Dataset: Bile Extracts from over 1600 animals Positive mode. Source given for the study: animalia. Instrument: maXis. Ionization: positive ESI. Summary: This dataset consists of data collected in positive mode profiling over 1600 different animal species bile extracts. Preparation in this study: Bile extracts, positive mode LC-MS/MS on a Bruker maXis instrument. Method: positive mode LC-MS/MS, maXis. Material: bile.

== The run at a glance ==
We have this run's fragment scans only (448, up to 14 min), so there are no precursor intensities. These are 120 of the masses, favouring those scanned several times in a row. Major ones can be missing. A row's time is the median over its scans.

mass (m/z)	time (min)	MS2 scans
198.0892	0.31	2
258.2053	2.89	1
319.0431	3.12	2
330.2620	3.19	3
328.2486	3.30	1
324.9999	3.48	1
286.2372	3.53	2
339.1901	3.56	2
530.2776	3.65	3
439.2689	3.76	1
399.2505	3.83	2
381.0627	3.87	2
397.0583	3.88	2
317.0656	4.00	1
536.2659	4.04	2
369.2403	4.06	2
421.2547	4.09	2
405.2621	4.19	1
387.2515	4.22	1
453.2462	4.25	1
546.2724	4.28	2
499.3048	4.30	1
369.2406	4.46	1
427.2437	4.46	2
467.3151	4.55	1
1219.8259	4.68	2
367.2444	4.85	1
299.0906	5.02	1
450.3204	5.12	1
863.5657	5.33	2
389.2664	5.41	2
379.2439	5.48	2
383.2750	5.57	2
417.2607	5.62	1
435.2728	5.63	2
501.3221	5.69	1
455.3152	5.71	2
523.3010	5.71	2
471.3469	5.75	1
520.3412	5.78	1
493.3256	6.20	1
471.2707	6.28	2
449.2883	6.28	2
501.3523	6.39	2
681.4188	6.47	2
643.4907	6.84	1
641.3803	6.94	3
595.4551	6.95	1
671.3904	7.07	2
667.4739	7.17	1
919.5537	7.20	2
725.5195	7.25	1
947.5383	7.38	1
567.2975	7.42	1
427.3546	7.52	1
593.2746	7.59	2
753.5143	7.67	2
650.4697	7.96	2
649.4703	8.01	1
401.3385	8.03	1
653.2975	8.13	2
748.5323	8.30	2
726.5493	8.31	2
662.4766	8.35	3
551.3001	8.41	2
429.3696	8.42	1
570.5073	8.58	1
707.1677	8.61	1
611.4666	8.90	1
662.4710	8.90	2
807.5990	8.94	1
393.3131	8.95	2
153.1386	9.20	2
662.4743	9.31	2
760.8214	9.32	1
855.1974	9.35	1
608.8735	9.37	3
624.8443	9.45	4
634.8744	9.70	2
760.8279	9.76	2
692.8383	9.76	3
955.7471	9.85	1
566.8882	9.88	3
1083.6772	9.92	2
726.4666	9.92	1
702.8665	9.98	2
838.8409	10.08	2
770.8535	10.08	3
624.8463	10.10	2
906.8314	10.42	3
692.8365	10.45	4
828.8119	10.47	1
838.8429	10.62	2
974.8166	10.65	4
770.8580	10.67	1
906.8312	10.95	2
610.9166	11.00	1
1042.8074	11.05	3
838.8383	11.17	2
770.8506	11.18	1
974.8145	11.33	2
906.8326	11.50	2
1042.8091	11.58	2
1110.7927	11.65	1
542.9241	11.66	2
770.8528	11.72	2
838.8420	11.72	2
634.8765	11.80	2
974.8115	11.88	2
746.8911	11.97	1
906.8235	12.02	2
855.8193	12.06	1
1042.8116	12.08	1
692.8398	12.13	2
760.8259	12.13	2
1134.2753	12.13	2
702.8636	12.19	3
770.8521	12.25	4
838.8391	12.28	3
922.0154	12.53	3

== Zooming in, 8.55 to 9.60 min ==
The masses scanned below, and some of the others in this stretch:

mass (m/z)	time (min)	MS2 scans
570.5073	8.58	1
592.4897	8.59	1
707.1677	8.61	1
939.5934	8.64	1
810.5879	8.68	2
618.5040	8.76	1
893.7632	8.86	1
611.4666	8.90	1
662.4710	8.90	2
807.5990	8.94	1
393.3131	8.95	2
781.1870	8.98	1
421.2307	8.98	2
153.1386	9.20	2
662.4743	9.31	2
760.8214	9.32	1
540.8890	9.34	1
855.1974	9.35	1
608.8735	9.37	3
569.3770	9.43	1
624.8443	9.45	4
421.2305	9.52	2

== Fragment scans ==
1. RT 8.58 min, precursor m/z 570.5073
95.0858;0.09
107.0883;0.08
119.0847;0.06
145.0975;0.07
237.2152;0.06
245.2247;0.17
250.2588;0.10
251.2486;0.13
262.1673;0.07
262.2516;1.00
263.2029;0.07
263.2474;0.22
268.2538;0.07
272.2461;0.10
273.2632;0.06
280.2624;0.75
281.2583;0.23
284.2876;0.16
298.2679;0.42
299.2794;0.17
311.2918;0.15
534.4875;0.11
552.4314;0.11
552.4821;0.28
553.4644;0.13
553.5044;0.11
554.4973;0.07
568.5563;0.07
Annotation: Ion formula probably C34H68NO5+. (p = 0.80).
Peaks:
- 95.0858 C7H11+
- 119.0847 C9H11+
- 245.2247 C18H29+
- 262.2516 C18H32N+
- 280.2624 C18H34NO+
- 311.2918 C20H39O2+
- 534.4875 C34H64NO3+ loss of 2 H2O

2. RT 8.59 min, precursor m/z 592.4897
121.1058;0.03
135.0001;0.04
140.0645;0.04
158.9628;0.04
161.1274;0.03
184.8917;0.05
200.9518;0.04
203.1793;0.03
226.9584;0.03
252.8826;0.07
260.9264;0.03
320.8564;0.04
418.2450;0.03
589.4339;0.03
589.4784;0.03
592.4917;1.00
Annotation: Ion formula probably C34H67NNaO5+. This ion alone may not settle the call.

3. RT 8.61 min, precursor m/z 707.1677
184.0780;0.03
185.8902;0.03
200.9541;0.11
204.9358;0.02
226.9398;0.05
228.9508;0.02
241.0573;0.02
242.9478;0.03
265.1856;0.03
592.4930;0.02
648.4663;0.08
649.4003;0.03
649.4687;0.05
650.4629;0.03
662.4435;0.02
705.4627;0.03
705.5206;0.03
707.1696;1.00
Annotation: Reads as siloxane background ion. A better scan would help confirm this. (p = 0.93)

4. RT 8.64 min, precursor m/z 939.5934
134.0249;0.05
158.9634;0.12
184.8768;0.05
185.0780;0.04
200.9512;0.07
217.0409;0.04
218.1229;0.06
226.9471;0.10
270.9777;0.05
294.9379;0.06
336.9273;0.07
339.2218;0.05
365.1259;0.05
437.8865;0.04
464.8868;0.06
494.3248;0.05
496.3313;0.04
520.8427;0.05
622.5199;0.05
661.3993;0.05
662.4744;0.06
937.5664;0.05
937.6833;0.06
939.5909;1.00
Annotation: Ion formula probably C51H88O13P+. A better scan would help confirm this.

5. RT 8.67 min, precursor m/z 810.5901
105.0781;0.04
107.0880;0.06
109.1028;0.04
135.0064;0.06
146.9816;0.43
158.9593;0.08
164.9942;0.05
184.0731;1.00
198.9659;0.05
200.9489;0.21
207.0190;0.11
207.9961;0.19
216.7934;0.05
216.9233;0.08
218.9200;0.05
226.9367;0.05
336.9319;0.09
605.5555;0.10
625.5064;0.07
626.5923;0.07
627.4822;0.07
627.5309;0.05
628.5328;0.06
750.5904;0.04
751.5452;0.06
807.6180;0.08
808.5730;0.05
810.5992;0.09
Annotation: Probably PC 38:4, C46H84NO8P, as [M+H]+. A better scan would help confirm this. (p = 0.71).
Peaks:
- 164.9942 C4H6O5P+
- 184.0731 C5H15NO4P+
- 207.0190 C10H8O3P+
- 810.5992 C46H85NO8P+ (precursor)

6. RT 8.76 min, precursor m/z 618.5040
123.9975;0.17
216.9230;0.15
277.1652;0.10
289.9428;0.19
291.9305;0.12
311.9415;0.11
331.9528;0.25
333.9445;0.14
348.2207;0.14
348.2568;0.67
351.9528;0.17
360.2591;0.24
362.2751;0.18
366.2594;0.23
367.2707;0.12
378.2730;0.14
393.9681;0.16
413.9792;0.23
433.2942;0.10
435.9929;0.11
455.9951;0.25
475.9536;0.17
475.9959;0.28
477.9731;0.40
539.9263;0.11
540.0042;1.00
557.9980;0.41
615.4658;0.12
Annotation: Ion formula probably C36H69NNaO5+. This ion alone may not settle the call. Much of the strong signal is not assigned to this ion.

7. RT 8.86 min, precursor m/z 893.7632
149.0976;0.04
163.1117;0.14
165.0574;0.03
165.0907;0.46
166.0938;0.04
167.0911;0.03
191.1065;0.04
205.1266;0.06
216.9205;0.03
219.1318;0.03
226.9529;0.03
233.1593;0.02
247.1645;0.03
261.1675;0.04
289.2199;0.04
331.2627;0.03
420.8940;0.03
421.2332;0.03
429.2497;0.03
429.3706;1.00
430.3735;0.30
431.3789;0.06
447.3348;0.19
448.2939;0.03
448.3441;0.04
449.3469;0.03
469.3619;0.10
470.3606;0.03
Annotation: Ion formula probably C58H101O6+. This ion alone may not settle the call. (p = 0.74).
Peaks:
- 163.1117 C11H15O+
- 165.0907 C10H13O2+
- 429.3706 C29H49O2+

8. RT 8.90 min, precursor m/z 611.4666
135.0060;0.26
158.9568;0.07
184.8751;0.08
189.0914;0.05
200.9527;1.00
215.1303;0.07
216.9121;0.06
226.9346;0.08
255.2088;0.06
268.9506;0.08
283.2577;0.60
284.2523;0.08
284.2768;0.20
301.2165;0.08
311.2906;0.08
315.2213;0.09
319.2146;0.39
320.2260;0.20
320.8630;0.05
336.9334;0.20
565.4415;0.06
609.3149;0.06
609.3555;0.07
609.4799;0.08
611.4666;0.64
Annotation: Ion formula probably C37H64NaO5+. A better scan would help confirm this. Much of the strong signal is not assigned to this ion.

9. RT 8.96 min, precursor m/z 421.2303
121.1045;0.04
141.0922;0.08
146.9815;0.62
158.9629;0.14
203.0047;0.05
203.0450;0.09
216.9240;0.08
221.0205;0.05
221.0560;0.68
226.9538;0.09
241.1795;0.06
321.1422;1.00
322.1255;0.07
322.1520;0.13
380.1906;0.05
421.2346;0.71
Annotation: Likely formula C18H39O7P ([M+Na]+, ion C18H39NaO7P+). (p = 0.97).
Chance of each structure for C18H39O7P [M+Na]+:
- Tri(butoxyethyl)phosphate, CCCCOCCOP(=O)(OCCOCCCC)OCCOCCCC 17%
- not listed 83%
Peaks:
- 141.0922 C8H13O2+
- 146.9815 C2H5NaO4P+
- 241.1795 C14H25O3+
- 321.1422 C12H27NaO6P+ loss of C6H12O
- 421.2346 C18H39NaO7P+ (precursor)

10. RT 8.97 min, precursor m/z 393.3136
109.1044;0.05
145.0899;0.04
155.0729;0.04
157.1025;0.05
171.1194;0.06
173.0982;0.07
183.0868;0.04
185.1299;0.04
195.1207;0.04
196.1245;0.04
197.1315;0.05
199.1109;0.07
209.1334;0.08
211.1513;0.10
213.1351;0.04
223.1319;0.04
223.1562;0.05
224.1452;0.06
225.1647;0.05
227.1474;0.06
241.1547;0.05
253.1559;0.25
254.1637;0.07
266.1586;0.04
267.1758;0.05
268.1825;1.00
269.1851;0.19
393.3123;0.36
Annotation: Ion formula probably C28H41O+. The call may need more than this one scan. (p = 0.55).
Chance of each structure for C28H40O [M+H]+:
- Ergosta-4,6,8(14),22-tetraen-3-one, CC(C)C(C)C=CC(C)C1CCC2=C3C=CC4=CC(=O)CCC4(C)C3CCC21C 18%
- not listed 82%
Peaks:
- 197.1315 C15H17+ loss of C13H24O
- 199.1109 C14H15O+ loss of C14H26
- 209.1334 C16H17+ loss of C12H24O
- 225.1647 C17H21+ loss of C11H20O
- 253.1559 C18H21O+ loss of C10H20
- 267.1758 C19H23O+ loss of C9H18
- 393.3123 C28H41O+ (precursor)

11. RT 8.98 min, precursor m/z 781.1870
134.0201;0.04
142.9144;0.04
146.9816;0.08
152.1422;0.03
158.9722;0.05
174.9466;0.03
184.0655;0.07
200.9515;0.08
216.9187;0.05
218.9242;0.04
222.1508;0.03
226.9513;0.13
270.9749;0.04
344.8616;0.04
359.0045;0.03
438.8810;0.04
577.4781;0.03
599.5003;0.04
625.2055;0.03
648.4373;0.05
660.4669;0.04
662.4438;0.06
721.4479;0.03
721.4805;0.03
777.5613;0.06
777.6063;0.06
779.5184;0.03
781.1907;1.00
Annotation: Reads as siloxane background ion. A better scan would help confirm this. (p = 0.93)

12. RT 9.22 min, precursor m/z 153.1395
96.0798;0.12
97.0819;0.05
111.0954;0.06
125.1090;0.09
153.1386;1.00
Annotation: Ion formula C9H17N2+; adduct and structure open. A better scan would help confirm this.

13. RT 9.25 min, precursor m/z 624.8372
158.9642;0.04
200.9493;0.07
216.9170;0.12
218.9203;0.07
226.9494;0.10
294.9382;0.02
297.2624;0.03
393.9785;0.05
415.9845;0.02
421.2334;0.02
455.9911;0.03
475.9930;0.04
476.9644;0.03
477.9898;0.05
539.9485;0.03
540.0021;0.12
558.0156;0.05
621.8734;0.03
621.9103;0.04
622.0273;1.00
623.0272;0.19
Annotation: Reads as inorganic or metal-containing ion. A better scan would help confirm this. (p = 0.78)

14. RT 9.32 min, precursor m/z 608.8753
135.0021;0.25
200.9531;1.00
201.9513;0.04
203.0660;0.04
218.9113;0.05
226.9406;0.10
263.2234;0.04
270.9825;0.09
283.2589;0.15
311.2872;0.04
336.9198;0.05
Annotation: Reads as inorganic or metal-containing ion. (p = 0.80)

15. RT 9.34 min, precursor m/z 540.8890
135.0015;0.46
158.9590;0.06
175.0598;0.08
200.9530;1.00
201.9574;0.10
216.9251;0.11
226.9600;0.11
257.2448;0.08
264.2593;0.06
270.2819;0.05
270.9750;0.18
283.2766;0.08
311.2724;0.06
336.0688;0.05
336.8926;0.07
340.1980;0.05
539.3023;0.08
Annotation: Reads as inorganic or metal-containing ion. (p = 0.80)

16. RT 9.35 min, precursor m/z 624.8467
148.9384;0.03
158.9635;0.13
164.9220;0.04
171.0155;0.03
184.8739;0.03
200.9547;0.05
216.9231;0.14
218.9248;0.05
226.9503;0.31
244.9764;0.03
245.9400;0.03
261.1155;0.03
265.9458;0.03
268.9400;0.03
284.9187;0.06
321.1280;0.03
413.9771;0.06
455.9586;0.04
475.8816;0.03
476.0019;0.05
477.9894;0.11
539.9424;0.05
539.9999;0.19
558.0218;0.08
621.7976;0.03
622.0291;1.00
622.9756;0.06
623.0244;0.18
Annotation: Reads as inorganic or metal-containing ion. A better scan would help confirm this. (p = 0.78)

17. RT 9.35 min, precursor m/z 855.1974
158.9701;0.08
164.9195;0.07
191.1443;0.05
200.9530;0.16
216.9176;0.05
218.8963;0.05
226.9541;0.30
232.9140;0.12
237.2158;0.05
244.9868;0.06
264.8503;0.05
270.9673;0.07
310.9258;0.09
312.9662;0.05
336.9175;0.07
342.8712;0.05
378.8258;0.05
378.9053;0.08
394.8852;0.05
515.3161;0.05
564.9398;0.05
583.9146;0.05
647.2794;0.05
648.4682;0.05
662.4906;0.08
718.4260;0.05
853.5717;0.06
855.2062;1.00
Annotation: Reads as siloxane background ion. A better scan would help confirm this. (p = 0.93)

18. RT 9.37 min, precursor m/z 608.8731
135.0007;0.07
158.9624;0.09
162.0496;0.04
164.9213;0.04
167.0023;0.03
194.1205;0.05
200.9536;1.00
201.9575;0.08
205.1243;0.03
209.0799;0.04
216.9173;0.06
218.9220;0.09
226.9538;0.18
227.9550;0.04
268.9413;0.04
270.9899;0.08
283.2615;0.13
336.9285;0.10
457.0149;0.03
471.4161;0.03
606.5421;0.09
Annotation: Reads as inorganic or metal-containing ion. (p = 0.80)

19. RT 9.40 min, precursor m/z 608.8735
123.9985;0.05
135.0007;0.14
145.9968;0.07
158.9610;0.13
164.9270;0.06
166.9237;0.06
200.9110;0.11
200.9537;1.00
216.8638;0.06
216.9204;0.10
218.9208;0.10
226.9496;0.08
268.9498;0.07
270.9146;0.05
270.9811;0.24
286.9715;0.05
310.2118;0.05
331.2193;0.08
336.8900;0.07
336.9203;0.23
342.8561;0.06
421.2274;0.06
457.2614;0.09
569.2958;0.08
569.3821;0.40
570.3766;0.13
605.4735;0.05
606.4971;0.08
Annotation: Reads as inorganic or metal-containing ion. (p = 0.80)

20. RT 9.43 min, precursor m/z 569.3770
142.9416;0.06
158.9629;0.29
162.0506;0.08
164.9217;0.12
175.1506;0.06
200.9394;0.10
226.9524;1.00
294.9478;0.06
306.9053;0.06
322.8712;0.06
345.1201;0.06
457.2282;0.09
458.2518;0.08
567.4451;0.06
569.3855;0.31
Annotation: Ion formula probably C33H54NaO6+. This ion alone may not settle the call. Much of the strong signal is not assigned to this ion.

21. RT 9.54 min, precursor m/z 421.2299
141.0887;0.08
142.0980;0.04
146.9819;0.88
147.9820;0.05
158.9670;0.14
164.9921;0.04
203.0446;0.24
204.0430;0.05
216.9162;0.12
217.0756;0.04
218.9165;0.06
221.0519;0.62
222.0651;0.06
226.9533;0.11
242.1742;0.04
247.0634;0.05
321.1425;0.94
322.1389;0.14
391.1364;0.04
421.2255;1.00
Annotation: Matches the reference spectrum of Tri(butoxyethyl)phosphate. Formula C18H39O7P, ion [M+Na]+, structure CCCCOCCOP(=O)(OCCOCCCC)OCCOCCCC. A positional isomer or stereoisomer could give the same spectrum.
Peaks:
- 141.0887 C6H14NaO2+
- 146.9819 C2H5NaO4P+
- 321.1425 C12H27NaO6P+ loss of C6H12O

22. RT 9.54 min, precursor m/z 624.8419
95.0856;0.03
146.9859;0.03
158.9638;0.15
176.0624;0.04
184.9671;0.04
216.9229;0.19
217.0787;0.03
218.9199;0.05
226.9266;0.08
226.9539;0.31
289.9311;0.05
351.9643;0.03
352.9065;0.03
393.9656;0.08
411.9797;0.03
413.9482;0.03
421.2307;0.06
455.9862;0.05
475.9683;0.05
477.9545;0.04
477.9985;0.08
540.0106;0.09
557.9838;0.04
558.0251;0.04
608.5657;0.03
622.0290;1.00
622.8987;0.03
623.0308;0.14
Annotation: Reads as inorganic or metal-containing ion. A better scan would help confirm this. (p = 0.75)

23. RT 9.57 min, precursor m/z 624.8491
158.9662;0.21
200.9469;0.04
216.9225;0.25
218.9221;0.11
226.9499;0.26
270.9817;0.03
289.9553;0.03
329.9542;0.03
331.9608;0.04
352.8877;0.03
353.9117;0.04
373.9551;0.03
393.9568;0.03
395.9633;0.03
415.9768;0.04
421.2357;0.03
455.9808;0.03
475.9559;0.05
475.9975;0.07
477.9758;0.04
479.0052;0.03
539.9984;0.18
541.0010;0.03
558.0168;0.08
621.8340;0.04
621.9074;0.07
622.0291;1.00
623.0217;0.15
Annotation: Reads as inorganic or metal-containing ion. A better scan would help confirm this. (p = 0.75)

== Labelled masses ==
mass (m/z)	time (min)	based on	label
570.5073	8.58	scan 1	tentatively C34H68NO5+
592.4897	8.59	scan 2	tentatively C34H67NNaO5+
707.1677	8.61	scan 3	probably a siloxane background ion
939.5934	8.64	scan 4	tentatively C51H88O13P+
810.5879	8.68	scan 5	likely PC 38:4, C46H84NO8P [M+H]+
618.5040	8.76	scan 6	tentatively C36H69NNaO5+ (the spectrum may be mixed)
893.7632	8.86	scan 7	tentatively C58H101O6+
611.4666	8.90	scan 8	tentatively C37H64NaO5+ (the spectrum may be mixed)
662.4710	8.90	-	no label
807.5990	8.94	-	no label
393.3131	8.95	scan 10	tentatively C28H41O+
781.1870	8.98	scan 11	probably a siloxane background ion
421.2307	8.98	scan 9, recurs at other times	probably C18H39O7P [M+Na]+ (perhaps background, or a peak's tail)
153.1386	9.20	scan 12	probably C9H17N2+
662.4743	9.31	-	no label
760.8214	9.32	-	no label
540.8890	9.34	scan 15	probably an inorganic or metal-containing ion
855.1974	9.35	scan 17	probably a siloxane background ion
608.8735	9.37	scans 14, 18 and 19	probably an inorganic or metal-containing ion
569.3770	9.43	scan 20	tentatively C33H54NaO6+ (the spectrum may be mixed)
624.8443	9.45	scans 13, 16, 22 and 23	probably an inorganic or metal-containing ion
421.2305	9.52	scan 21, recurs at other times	putatively Tri(butoxyethyl)phosphate, C18H39O7P [M+Na]+, usually a lab contaminant (perhaps background, or a peak's tail)